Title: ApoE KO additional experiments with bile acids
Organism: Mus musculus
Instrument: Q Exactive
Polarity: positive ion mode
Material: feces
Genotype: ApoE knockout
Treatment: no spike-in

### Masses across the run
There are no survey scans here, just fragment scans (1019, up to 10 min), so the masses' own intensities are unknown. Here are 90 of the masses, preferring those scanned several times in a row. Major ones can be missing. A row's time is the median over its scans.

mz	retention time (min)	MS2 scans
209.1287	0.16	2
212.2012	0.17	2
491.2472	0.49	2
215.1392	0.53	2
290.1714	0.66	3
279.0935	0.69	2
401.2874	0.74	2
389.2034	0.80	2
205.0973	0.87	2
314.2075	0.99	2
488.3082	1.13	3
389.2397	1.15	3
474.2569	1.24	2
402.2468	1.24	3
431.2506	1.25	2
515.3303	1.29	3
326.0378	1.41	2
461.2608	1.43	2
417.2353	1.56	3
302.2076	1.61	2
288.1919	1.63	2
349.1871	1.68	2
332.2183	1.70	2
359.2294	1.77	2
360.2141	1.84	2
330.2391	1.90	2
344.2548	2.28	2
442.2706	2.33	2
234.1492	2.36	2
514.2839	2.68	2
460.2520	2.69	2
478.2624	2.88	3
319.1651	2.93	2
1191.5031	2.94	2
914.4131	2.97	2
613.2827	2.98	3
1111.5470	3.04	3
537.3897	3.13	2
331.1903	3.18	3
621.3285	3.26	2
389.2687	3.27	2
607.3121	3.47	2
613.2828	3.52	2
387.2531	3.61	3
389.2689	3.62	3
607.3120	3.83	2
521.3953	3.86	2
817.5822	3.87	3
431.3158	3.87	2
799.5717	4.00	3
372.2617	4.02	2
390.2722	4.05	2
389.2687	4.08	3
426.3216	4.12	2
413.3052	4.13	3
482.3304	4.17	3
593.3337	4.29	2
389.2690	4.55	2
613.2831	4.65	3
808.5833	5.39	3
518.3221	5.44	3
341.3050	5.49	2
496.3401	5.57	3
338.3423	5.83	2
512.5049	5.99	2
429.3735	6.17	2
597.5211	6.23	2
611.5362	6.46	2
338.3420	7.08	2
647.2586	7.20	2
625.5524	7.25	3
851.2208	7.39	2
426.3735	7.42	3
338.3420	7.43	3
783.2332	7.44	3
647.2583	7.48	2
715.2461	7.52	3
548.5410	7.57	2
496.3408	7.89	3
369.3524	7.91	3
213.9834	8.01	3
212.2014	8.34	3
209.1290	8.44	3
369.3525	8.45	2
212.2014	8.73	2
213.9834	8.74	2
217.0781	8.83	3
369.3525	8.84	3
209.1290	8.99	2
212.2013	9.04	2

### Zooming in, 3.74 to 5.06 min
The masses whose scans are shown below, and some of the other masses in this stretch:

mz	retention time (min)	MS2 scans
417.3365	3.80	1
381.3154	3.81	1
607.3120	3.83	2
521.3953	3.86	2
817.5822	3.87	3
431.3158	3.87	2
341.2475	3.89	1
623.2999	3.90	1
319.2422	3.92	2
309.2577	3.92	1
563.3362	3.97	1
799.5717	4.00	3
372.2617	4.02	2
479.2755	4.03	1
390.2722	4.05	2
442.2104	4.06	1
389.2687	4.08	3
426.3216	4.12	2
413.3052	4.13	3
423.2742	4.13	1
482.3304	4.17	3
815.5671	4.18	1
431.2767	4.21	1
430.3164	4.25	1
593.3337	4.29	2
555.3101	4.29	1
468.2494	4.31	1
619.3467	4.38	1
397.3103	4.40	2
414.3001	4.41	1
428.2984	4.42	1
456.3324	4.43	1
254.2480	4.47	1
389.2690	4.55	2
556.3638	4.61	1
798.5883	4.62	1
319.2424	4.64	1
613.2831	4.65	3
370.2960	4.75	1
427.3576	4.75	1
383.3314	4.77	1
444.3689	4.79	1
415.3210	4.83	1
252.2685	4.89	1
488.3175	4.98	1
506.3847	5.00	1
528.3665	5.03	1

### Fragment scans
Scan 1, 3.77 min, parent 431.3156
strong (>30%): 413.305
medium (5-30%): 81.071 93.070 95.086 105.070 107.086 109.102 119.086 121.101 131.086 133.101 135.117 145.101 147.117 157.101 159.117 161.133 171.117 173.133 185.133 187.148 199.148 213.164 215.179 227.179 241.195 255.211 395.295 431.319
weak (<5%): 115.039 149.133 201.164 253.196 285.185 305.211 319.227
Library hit: C(CO)(CCCC(C)C1CCC2C3C(O)CC4CC(O)CCC4(C)C3CC(O)C12C)C(=O)O; C27H46O6; [M+H-2H2O]+.
Annotated peaks: 95.086 = C7H11+; 105.070 = C8H9+; 107.086 = C8H11+; 109.102 = C8H13+; 119.086 = C9H11+; 121.101 = C9H13+; 131.086 = C10H11+; 133.101 = C10H13+; 135.117 = C10H15+; 145.101 = C11H13+; 147.117 = C11H15+; 149.133 = C11H17+; 157.101 = C12H13+; 159.117 = C12H15+; 161.133 = C12H17+; 171.117 = C13H15+; 173.133 = C13H17+; 185.133 = C14H17+; 187.148 = C14H19+; 199.148 = C15H19+; 201.164 = C15H21+; 213.164 = C16H21+; 215.179 = C16H23+; 227.179 = C17H23+; 241.195 = C18H25+ (C9H18O4 lost); 253.196 = C19H25+ (C8H18O4 lost); 255.211 = C19H27+ (C8H16O4 lost); 285.185 = C19H25O2+ (C8H18O2 lost); 305.211 = C19H29O3+ (C8H14O lost); 319.227 = C20H31O3+ (C7H12O lost); 395.295 = C27H39O2+ (2 H2O lost); 413.305 = C27H41O3+ (H2O lost); 431.319 = precursor

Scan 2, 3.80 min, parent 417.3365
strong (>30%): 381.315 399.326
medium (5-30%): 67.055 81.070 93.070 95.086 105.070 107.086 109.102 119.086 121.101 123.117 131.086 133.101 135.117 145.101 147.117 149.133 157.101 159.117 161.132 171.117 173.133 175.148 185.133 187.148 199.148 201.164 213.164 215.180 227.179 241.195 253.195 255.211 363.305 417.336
The ion is C27H45O3+.
Annotated peaks: 67.055 = C5H7+; 81.070 = C6H9+; 93.070 = C7H9+; 95.086 = C7H11+; 105.070 = C8H9+; 107.086 = C8H11+; 109.102 = C8H13+; 119.086 = C9H11+; 121.101 = C9H13+; 123.117 = C9H15+; 131.086 = C10H11+; 133.101 = C10H13+; 135.117 = C10H15+; 145.101 = C11H13+; 147.117 = C11H15+; 149.133 = C11H17+; 157.101 = C12H13+; 159.117 = C12H15+; 161.132 = C12H17+; 171.117 = C13H15+; 173.133 = C13H17+; 175.148 = C13H19+; 185.133 = C14H17+; 187.148 = C14H19+; 199.148 = C15H19+; 201.164 = C15H21+; 213.164 = C16H21+; 215.180 = C16H23+; 227.179 = C17H23+ (C10H22O3 lost); 241.195 = C18H25+ (C9H20O3 lost); 255.211 = C19H27+ (C8H18O3 lost); 363.305 = C27H39+ (3 H2O lost); 381.315 = C27H41O+ (2 H2O lost); 399.326 = C27H43O2+ (H2O lost); 417.336 = precursor

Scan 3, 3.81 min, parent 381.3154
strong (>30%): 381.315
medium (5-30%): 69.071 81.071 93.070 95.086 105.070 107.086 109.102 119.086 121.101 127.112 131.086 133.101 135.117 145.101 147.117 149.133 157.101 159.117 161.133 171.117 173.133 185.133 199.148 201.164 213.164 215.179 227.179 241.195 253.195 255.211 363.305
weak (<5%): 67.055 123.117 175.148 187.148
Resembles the [M+H-H2O]+ spectrum of 24-oxocholesterol (LMST01010133) (CC(C)C(=O)CCC(C)C1CCC2C3CC=C4CC(O)CCC4(C)C3CCC12C, m/z 383.3308); the precursor differs by -H2. That gives C27H41O+. The formula is firmer than the structure.
Annotated peaks: 67.055 = C5H7+; 69.071 = C5H9+; 81.071 = C6H9+; 93.070 = C7H9+; 95.086 = C7H11+; 105.070 = C8H9+; 107.086 = C8H11+; 109.102 = C8H13+; 119.086 = C9H11+; 121.101 = C9H13+; 123.117 = C9H15+; 127.112 = C8H15O+; 131.086 = C10H11+; 133.101 = C10H13+; 135.117 = C10H15+; 145.101 = C11H13+; 147.117 = C11H15+; 149.133 = C11H17+; 157.101 = C12H13+; 159.117 = C12H15+; 161.133 = C12H17+; 171.117 = C13H15+; 173.133 = C13H17+; 175.148 = C13H19+; 185.133 = C14H17+ (C13H24O lost); 187.148 = C14H19+ (C13H22O lost); 199.148 = C15H19+ (C12H22O lost); 201.164 = C15H21+ (C12H20O lost); 213.164 = C16H21+ (C11H20O lost); 215.179 = C16H23+ (C11H18O lost); 227.179 = C17H23+ (C10H18O lost); 241.195 = C18H25+ (C9H16O lost); 253.195 = C19H25+ (C8H16O lost); 255.211 = C19H27+ (C8H14O lost); 363.305 = C27H39+ (H2O lost); 381.315 = precursor

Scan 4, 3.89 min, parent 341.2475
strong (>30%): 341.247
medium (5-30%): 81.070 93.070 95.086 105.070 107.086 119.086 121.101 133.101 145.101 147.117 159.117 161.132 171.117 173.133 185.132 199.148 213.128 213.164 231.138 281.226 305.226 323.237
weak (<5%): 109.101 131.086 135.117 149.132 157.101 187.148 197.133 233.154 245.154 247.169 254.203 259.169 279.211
Ion C23H33O2+, likely [M+H-2H2O]+ of C23H36O4; structure open. Likely class: Steroids and steroid derivatives.
Chance of each structure for C23H36O4 [M+H-2H2O]+: CC(CC(=O)O)C1CCC2C3C=CC4CC(O)CCC4(C)C3CC(O)C12C, p=0.08; CC(CC(=O)O)C1C=CC2C3C(O)CC4CC(O)CCC4(C)C3CCC12C (in silico), p=0.03; something else, p=0.89
Annotated peaks: 81.070 = C6H9+; 93.070 = C7H9+; 95.086 = C7H11+; 105.070 = C8H9+; 107.086 = C8H11+; 109.101 = C8H13+; 119.086 = C9H11+; 121.101 = C9H13+; 131.086 = C10H11+; 133.101 = C10H13+; 135.117 = C10H15+; 145.101 = C11H13+ (C12H20O2 lost); 147.117 = C11H15+ (C12H18O2 lost); 149.132 = C11H17+ (C12H16O2 lost); 157.101 = C12H13+ (C11H20O2 lost); 159.117 = C12H15+ (C11H18O2 lost); 161.132 = C12H17+ (C11H16O2 lost); 171.117 = C13H15+ (C10H18O2 lost); 173.133 = C13H17+ (C10H16O2 lost); 185.132 = C14H17+ (C9H16O2 lost); 187.148 = C14H19+ (C9H14O2 lost); 197.133 = C15H17+ (C8H16O2 lost); 199.148 = C15H19+ (C8H14O2 lost); 213.128 = C15H17O+ (C8H16O lost); 213.164 = C16H21+ (C7H12O2 lost); 231.138 = C15H19O2+ (C8H14 lost); 233.154 = C15H21O2+ (C8H12 lost); 245.154 = C16H21O2+ (C7H12 lost); 247.169 = C16H23O2+ (C7H10 lost); 254.203 = C19H26+•; 259.169 = C17H23O2+ (C6H10 lost); 279.211 = C21H27+ (C2H6O2 lost); 281.226 = C21H29+ (C2H4O2 lost); 305.226 = C23H29+ (2 H2O lost); 323.237 = C23H31O+ (H2O lost); 341.247 = precursor

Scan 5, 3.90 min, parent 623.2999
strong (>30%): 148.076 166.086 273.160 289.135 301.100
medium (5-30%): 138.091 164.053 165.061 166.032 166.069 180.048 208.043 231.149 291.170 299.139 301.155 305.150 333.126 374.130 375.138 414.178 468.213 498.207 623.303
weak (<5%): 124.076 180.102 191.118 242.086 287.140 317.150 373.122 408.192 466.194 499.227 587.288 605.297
Low-mass fragments fit 138.091 C8H12NO+. Tentative formulas, best first: C31H47N2O9S+ 0.19. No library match.

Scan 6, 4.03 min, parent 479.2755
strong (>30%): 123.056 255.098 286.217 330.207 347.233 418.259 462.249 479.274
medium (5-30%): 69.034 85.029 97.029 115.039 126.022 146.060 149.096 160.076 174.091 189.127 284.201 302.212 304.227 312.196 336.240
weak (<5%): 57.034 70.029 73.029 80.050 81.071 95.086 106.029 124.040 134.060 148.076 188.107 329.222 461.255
Best ion formula, uncertain: C25H39N2O7+.
Annotated peaks: 57.034 = C3H5O+; 69.034 = C4H5O+; 73.029 = C3H5O2+; 81.071 = C6H9+; 85.029 = C4H5O2+; 95.086 = C7H11+; 97.029 = C5H5O2+; 106.029 = C6H4NO+; 115.039 = C5H7O3+; 123.056 = C6H7N2O+; 124.040 = C6H6NO2+; 146.060 = C9H8NO+; 149.096 = C10H13O+; 160.076 = C10H10NO+; 174.091 = C11H12NO+; 188.107 = C12H14NO+; 189.127 = C13H17O+; 255.098 = C11H15N2O5+; 284.201 = C19H26NO+ (C6H13NO6 lost); 286.217 = C19H28NO+ (C6H11NO6 lost); 302.212 = C19H28NO2+ (C6H11NO5 lost); 304.227 = C19H30NO2+ (C6H9NO5 lost); 312.196 = C20H26NO2+ (C5H13NO5 lost); 329.222 = C20H29N2O2+ (C5H10O5 lost); 330.207 = C20H28NO3+ (C5H11NO4 lost); 347.233 = C20H31N2O3+ (C5H8O4 lost); 418.259 = C24H36NO5+ (CH3NO2 lost); 462.249 = C25H36NO7+ (NH3 lost); 479.274 = precursor

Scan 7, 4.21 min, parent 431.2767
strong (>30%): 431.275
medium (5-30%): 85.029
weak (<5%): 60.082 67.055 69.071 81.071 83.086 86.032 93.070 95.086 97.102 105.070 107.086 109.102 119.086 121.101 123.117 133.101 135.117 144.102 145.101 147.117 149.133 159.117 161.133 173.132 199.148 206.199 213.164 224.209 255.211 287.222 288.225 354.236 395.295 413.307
Low-mass fragments fit 161.133 C12H17+, 159.117 C12H15+, 149.133 C11H17+, 145.101 C11H13+, 135.117 C10H15+, 121.101 C9H13+, 109.102 C8H13+, 107.086 C8H11+, 97.102 C7H13+, 95.086 C7H11+, 85.029 C4H5O2+, 81.071 C6H9+. Often a marker: 85.029 (the acylcarnitine marker); isomers are possible. No formula scored well. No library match.

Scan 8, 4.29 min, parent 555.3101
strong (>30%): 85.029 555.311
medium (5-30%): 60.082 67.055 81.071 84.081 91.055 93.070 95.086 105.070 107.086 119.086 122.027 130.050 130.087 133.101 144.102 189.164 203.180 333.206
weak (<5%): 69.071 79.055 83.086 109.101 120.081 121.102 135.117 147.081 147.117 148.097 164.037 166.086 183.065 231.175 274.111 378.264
Low-mass fragments fit 144.102 C7H14NO2+, 133.101 C10H13+, 130.087 C6H12NO2+, 130.050 C5H8NO3+, 119.086 C9H11+, 107.086 C8H11+, 105.070 C8H9+, 95.086 C7H11+, 93.070 C7H9+, 91.055 C7H7+, 85.029 C4H5O2+, 84.081 C5H10N+, 81.071 C6H9+. Often a marker: 85.029 (the acylcarnitine marker); isomers are possible. Tentative formulas, best first: C28H47N2O7S+ 0.40. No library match.

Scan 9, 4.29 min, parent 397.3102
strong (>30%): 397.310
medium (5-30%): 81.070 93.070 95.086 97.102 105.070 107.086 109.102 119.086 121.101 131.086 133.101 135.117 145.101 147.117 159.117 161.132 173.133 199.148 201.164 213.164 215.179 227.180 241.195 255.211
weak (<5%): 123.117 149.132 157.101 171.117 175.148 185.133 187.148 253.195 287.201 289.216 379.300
The ion is C27H41O2+.
Annotated peaks: 81.070 = C6H9+; 93.070 = C7H9+; 95.086 = C7H11+; 97.102 = C7H13+; 105.070 = C8H9+; 107.086 = C8H11+; 109.102 = C8H13+; 119.086 = C9H11+; 121.101 = C9H13+; 123.117 = C9H15+; 131.086 = C10H11+; 133.101 = C10H13+; 135.117 = C10H15+; 145.101 = C11H13+; 147.117 = C11H15+; 149.132 = C11H17+; 157.101 = C12H13+; 159.117 = C12H15+; 161.132 = C12H17+; 171.117 = C13H15+; 173.133 = C13H17+; 175.148 = C13H19+; 185.133 = C14H17+; 187.148 = C14H19+; 199.148 = C15H19+ (C12H22O2 lost); 201.164 = C15H21+ (C12H20O2 lost); 213.164 = C16H21+ (C11H20O2 lost); 215.179 = C16H23+ (C11H18O2 lost); 227.180 = C17H23+ (C10H18O2 lost); 241.195 = C18H25+ (C9H16O2 lost); 253.195 = C19H25+ (C8H16O2 lost); 255.211 = C19H27+ (C8H14O2 lost); 287.201 = C19H27O2+ (C8H14 lost); 289.216 = C19H29O2+ (C8H12 lost); 379.300 = C27H39O+ (H2O lost); 397.310 = precursor

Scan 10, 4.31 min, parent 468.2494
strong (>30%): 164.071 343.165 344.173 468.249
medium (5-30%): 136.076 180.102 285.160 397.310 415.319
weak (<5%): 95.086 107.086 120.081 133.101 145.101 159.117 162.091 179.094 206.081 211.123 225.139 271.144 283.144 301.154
Tentative formulas, best first: C26H34N3O5+ 0.60. The first would be C26H33N3O5 as [M+H]+. If C26H34N3O5+: fragment formulas: 343.165 C19H23N2O4+, 285.160 C17H21N2O2+, 180.102 C10H14NO2+, 164.071 C9H10NO2+, 136.076 C8H10NO+. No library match.

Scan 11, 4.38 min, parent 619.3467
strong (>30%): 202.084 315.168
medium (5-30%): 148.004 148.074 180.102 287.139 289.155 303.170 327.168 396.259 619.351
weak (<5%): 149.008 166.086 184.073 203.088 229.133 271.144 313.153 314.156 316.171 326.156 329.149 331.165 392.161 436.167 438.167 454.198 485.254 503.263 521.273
[M+Na]+ of C33H48N4O6, probably Stercobilinogen, CCC1C(=O)NC(Cc2[nH]c(Cc3[nH]c(CC4NC(=O)C(C)C4CC)c(C)c3CCC(=O)O)c(CCC(=O)O)c2C)C1C.
Chance of each structure for C33H48N4O6 [M+Na]+: Stercobilinogen, CCC1C(=O)NC(Cc2[nH]c(Cc3[nH]c(CC4NC(=O)C(C)C4CC)c(C)c3CCC(=O)O)c(CCC(=O)O)c2C)C1C, p=0.75; something else, p=0.25
Annotated peaks: 148.074 = C7H11NNaO+; 180.102 = C10H14NO2+; 202.084 = C10H13NNaO2+; 287.139 = C16H19N2O3+; 289.155 = C16H21N2O3+; 303.170 = C17H23N2O3+; 503.263 = C27H36N4NaO4+ (C6H12O2 lost); 619.351 = precursor

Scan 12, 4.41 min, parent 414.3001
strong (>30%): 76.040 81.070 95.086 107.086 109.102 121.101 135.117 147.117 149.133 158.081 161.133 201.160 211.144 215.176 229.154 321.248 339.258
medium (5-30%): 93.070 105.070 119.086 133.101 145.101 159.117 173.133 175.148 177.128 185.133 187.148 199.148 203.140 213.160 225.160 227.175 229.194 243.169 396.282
Ion C26H40NO3+, likely [M+H]+ of C26H39NO3; structure open.
Annotated peaks: 76.040 = C2H6NO2+; 81.070 = C6H9+; 93.070 = C7H9+; 95.086 = C7H11+; 105.070 = C8H9+; 107.086 = C8H11+; 109.102 = C8H13+; 119.086 = C9H11+; 121.101 = C9H13+; 133.101 = C10H13+; 135.117 = C10H15+; 145.101 = C11H13+; 147.117 = C11H15+; 149.133 = C11H17+; 158.081 = C7H12NO3+; 159.117 = C12H15+; 161.133 = C12H17+; 173.133 = C13H17+; 175.148 = C13H19+; 177.128 = C12H17O+; 185.133 = C14H17+; 187.148 = C14H19+; 199.148 = C15H19+; 229.194 = C17H25+ (C9H15NO3 lost)

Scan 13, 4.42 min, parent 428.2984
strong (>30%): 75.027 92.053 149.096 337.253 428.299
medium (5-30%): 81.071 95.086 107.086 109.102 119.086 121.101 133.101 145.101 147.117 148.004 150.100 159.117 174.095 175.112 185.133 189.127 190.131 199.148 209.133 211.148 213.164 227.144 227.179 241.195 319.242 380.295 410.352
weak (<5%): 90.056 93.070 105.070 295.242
Best ion formula, uncertain: C27H42NOS+.
Chance of each structure for C27H45NO3S [M+H-2H2O]+: CSCCNC(=O)CCC(C)C1CCC2C3C=CC4CC(O)CCC4(C)C3CC(O)C12C (in silico), p=0.19; something else, p=0.81
Annotated peaks: 75.027 = C3H7S+; 81.071 = C6H9+; 92.053 = C3H10NS+; 93.070 = C7H9+; 95.086 = C7H11+; 105.070 = C8H9+; 107.086 = C8H11+; 109.102 = C8H13+; 119.086 = C9H11+; 121.101 = C9H13+; 133.101 = C10H13+; 145.101 = C11H13+; 147.117 = C11H15+; 149.096 = C10H13O+; 159.117 = C12H15+; 174.095 = C8H16NOS+; 175.112 = C12H15O+; 185.133 = C14H17+; 189.127 = C13H17O+; 199.148 = C15H19+; 209.133 = C16H17+; 211.148 = C16H19+; 213.164 = C16H21+; 227.144 = C16H19O+; 227.179 = C17H23+; 241.195 = C18H25+ (C9H17NOS lost); 295.242 = C22H31+ (C5H11NOS lost); 319.242 = C24H31+; 337.253 = C24H33O+ (C3H9NS lost); 380.295 = C26H38NO+ (CH4S lost); 428.299 = precursor

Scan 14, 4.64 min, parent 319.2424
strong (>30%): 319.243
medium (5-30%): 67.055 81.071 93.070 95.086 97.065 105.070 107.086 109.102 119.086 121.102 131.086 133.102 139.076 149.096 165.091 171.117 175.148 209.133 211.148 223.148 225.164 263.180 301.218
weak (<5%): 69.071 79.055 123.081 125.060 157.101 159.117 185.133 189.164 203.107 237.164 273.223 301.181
Best ion formula, uncertain: C24H31+. This ion alone may not settle the call.
Annotated peaks: 67.055 = C5H7+; 69.071 = C5H9+; 79.055 = C6H7+; 81.071 = C6H9+; 93.070 = C7H9+; 95.086 = C7H11+; 105.070 = C8H9+; 107.086 = C8H11+; 109.102 = C8H13+; 119.086 = C9H11+; 121.102 = C9H13+ (C15H18 lost); 131.086 = C10H11+ (C14H20 lost); 133.102 = C10H13+ (C14H18 lost); 157.101 = C12H13+ (C12H18 lost); 159.117 = C12H15+ (C12H16 lost); 171.117 = C13H15+ (C11H16 lost); 175.148 = C13H19+ (C11H12 lost); 185.133 = C14H17+ (C10H14 lost); 189.164 = C14H21+ (C10H10 lost); 209.133 = C16H17+ (C8H14 lost); 211.148 = C16H19+ (C8H12 lost); 223.148 = C17H19+ (C7H12 lost); 225.164 = C17H21+ (C7H10 lost); 237.164 = C18H21+ (C6H10 lost); 263.180 = C20H23+ (C4H8 lost); 319.243 = precursor

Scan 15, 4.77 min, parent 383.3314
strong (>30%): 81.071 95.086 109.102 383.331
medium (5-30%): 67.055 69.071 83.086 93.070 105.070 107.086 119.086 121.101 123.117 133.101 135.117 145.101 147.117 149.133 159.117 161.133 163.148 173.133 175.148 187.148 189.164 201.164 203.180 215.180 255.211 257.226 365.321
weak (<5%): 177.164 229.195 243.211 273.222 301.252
Level 2: 24-oxocholesterol (LMST01010133) | C27H44O2 | [M+H-H2O]+ | CC(C)C(=O)CCC(C)C1CCC2C3CC=C4CC(O)CCC4(C)C3CCC12C.
Annotated peaks: 67.055 = C5H7+; 69.071 = C5H9+; 81.071 = C6H9+; 83.086 = C6H11+; 93.070 = C7H9+; 95.086 = C7H11+; 105.070 = C8H9+; 107.086 = C8H11+; 109.102 = C8H13+; 119.086 = C9H11+; 121.101 = C9H13+; 123.117 = C9H15+; 133.101 = C10H13+; 135.117 = C10H15+; 145.101 = C11H13+; 147.117 = C11H15+; 149.133 = C11H17+; 159.117 = C12H15+; 161.133 = C12H17+; 163.148 = C12H19+; 173.133 = C13H17+; 175.148 = C13H19+; 177.164 = C13H21+; 187.148 = C14H19+ (C13H24O lost); 189.164 = C14H21+ (C13H22O lost); 201.164 = C15H21+ (C12H22O lost); 203.180 = C15H23+ (C12H20O lost); 215.180 = C16H23+ (C11H20O lost); 229.195 = C17H25+ (C10H18O lost); 243.211 = C18H27+ (C9H16O lost); 255.211 = C19H27+ (C8H16O lost); 365.321 = C27H41+ (H2O lost); 383.331 = precursor

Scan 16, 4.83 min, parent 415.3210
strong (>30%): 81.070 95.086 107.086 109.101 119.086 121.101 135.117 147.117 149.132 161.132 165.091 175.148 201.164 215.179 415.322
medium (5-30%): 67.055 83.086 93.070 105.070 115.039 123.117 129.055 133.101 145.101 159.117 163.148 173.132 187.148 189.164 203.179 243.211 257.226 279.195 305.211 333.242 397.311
The ion is C27H43O3+. Likely class: Steroids and steroid derivatives.
Annotated peaks: 67.055 = C5H7+; 81.070 = C6H9+; 83.086 = C6H11+; 93.070 = C7H9+; 95.086 = C7H11+; 105.070 = C8H9+; 107.086 = C8H11+; 109.101 = C8H13+; 115.039 = C5H7O3+; 119.086 = C9H11+; 121.101 = C9H13+; 123.117 = C9H15+; 129.055 = C6H9O3+; 133.101 = C10H13+; 135.117 = C10H15+; 145.101 = C11H13+; 147.117 = C11H15+; 149.132 = C11H17+; 159.117 = C12H15+; 161.132 = C12H17+; 163.148 = C12H19+; 165.091 = C10H13O2+; 173.132 = C13H17+; 175.148 = C13H19+; 187.148 = C14H19+; 189.164 = C14H21+; 201.164 = C15H21+; 203.179 = C15H23+; 215.179 = C16H23+; 243.211 = C18H27+ (C9H16O3 lost); 257.226 = C19H29+ (C8H14O3 lost); 279.195 = C17H27O3+ (C10H16 lost); 305.211 = C19H29O3+ (C8H14 lost); 333.242 = C21H33O3+ (C6H10 lost); 397.311 = C27H41O2+ (H2O lost); 415.322 = precursor

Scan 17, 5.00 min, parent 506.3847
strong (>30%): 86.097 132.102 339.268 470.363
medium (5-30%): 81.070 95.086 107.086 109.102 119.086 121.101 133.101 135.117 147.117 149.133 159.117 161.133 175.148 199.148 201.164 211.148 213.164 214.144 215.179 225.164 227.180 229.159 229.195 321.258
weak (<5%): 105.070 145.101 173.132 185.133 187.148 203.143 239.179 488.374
[M+H]+ of C30H51NO5; probably leucinodeoxycholic acid, CC(C)CC(NC(=O)CCC(C)C1CCC2C3CCC4CC(O)CCC4(C)C3CC(O)C12C)C(=O)O or a near isomer. Likely class: Steroids and steroid derivatives.
Annotated peaks: 81.070 = C6H9+; 86.097 = C5H12N+; 95.086 = C7H11+; 105.070 = C8H9+; 107.086 = C8H11+; 109.102 = C8H13+; 119.086 = C9H11+; 121.101 = C9H13+; 132.102 = C6H14NO2+; 133.101 = C10H13+; 135.117 = C10H15+; 145.101 = C11H13+; 147.117 = C11H15+; 149.133 = C11H17+; 159.117 = C12H15+; 161.133 = C12H17+; 173.132 = C13H17+; 175.148 = C13H19+; 185.133 = C14H17+; 187.148 = C14H19+; 199.148 = C15H19+; 201.164 = C15H21+; 203.143 = C14H19O+; 211.148 = C16H19+; 213.164 = C16H21+; 214.144 = C11H20NO3+; 215.179 = C16H23+; 225.164 = C17H21+; 227.180 = C17H23+; 229.159 = C16H21O+; 229.195 = C17H25+; 239.179 = C18H23+; 470.363 = C30H48NO3+ (2 H2O lost); 488.374 = C30H50NO4+ (H2O lost)

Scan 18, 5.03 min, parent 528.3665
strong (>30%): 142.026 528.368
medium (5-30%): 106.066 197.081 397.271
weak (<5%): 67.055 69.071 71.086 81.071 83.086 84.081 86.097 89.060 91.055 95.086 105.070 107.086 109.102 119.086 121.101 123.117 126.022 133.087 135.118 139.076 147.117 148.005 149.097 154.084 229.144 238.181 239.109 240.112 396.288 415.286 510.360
Appears at about the same time as scan 17, and together they fit one molecule, C30H51NO5, as [M+H]+ there and [M+Na]+ here. From this scan alone: Low-mass fragments fit 149.097 C10H13O+, 147.117 C11H15+, 133.087 C6H13O3+, 123.117 C9H15+, 121.101 C9H13+, 109.102 C8H13+, 107.086 C8H11+, 106.066 C7H8N+, 105.070 C8H9+, 95.086 C7H11+, 89.060 C4H9O2+, 86.097 C5H12N+, 84.081 C5H10N+, 83.086 C6H11+, 81.071 C6H9+. Tentative formulas, best first: C30H51NNaO5+ 0.10. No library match.

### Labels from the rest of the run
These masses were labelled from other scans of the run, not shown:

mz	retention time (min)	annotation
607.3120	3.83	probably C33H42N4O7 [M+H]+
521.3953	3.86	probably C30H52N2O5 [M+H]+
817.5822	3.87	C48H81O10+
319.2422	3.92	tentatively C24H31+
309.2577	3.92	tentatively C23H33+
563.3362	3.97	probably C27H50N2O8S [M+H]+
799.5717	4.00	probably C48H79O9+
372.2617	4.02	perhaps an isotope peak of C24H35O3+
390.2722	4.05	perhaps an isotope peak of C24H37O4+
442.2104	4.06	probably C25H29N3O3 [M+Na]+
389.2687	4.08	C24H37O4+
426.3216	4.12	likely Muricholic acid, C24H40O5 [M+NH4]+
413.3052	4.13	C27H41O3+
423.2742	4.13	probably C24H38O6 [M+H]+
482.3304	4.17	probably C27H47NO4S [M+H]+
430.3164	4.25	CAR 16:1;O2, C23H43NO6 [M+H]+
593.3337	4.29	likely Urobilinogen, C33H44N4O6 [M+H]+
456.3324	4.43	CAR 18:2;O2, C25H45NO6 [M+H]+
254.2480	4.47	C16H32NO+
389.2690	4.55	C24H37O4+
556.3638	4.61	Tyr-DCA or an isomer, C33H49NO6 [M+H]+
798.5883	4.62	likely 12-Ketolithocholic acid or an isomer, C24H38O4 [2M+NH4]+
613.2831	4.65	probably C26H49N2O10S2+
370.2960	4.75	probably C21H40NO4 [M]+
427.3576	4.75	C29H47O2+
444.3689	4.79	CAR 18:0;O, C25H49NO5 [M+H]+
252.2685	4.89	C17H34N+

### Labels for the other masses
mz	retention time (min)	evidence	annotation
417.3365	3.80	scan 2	C27H45O3+
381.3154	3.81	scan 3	C27H41O+
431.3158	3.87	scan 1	putatively CC(CCCC(CO)C(=O)O)C1CCC2C3C(O)CC4CC(O)CCC4(C)C3CC(O)C12C, C27H46O6 [M+H-2H2O]+
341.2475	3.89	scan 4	probably C23H36O4 [M+H-2H2O]+
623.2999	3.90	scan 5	unlabelled
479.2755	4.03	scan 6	tentatively C25H39N2O7+
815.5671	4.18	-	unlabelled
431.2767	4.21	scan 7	unlabelled
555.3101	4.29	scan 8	unlabelled
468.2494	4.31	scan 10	unlabelled
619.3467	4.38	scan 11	likely Stercobilinogen, C33H48N4O6 [M+Na]+
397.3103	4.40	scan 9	C27H41O2+
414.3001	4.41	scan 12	probably C26H39NO3 [M+H]+
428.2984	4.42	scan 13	tentatively C27H42NOS+
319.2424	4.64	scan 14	tentatively C24H31+
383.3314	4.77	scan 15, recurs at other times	putatively 24-oxocholesterol (LMST01010133), C27H44O2 [M+H-H2O]+ (perhaps background, or a peak's tail)
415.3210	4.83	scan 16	C27H43O3+
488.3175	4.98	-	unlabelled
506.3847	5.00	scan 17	likely leucinodeoxycholic acid or an isomer, C30H51NO5 [M+H]+
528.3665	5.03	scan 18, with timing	probably [M+Na]+ of the molecule that gives 506.3847 (likely leucinodeoxycholic acid or an isomer)

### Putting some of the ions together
- At 5.00 min, 2 masses probably come from one molecule, likely leucinodeoxycholic acid or an isomer (C30H51NO5): 506.3847 [M+H]+ and 528.3665 [M+Na]+.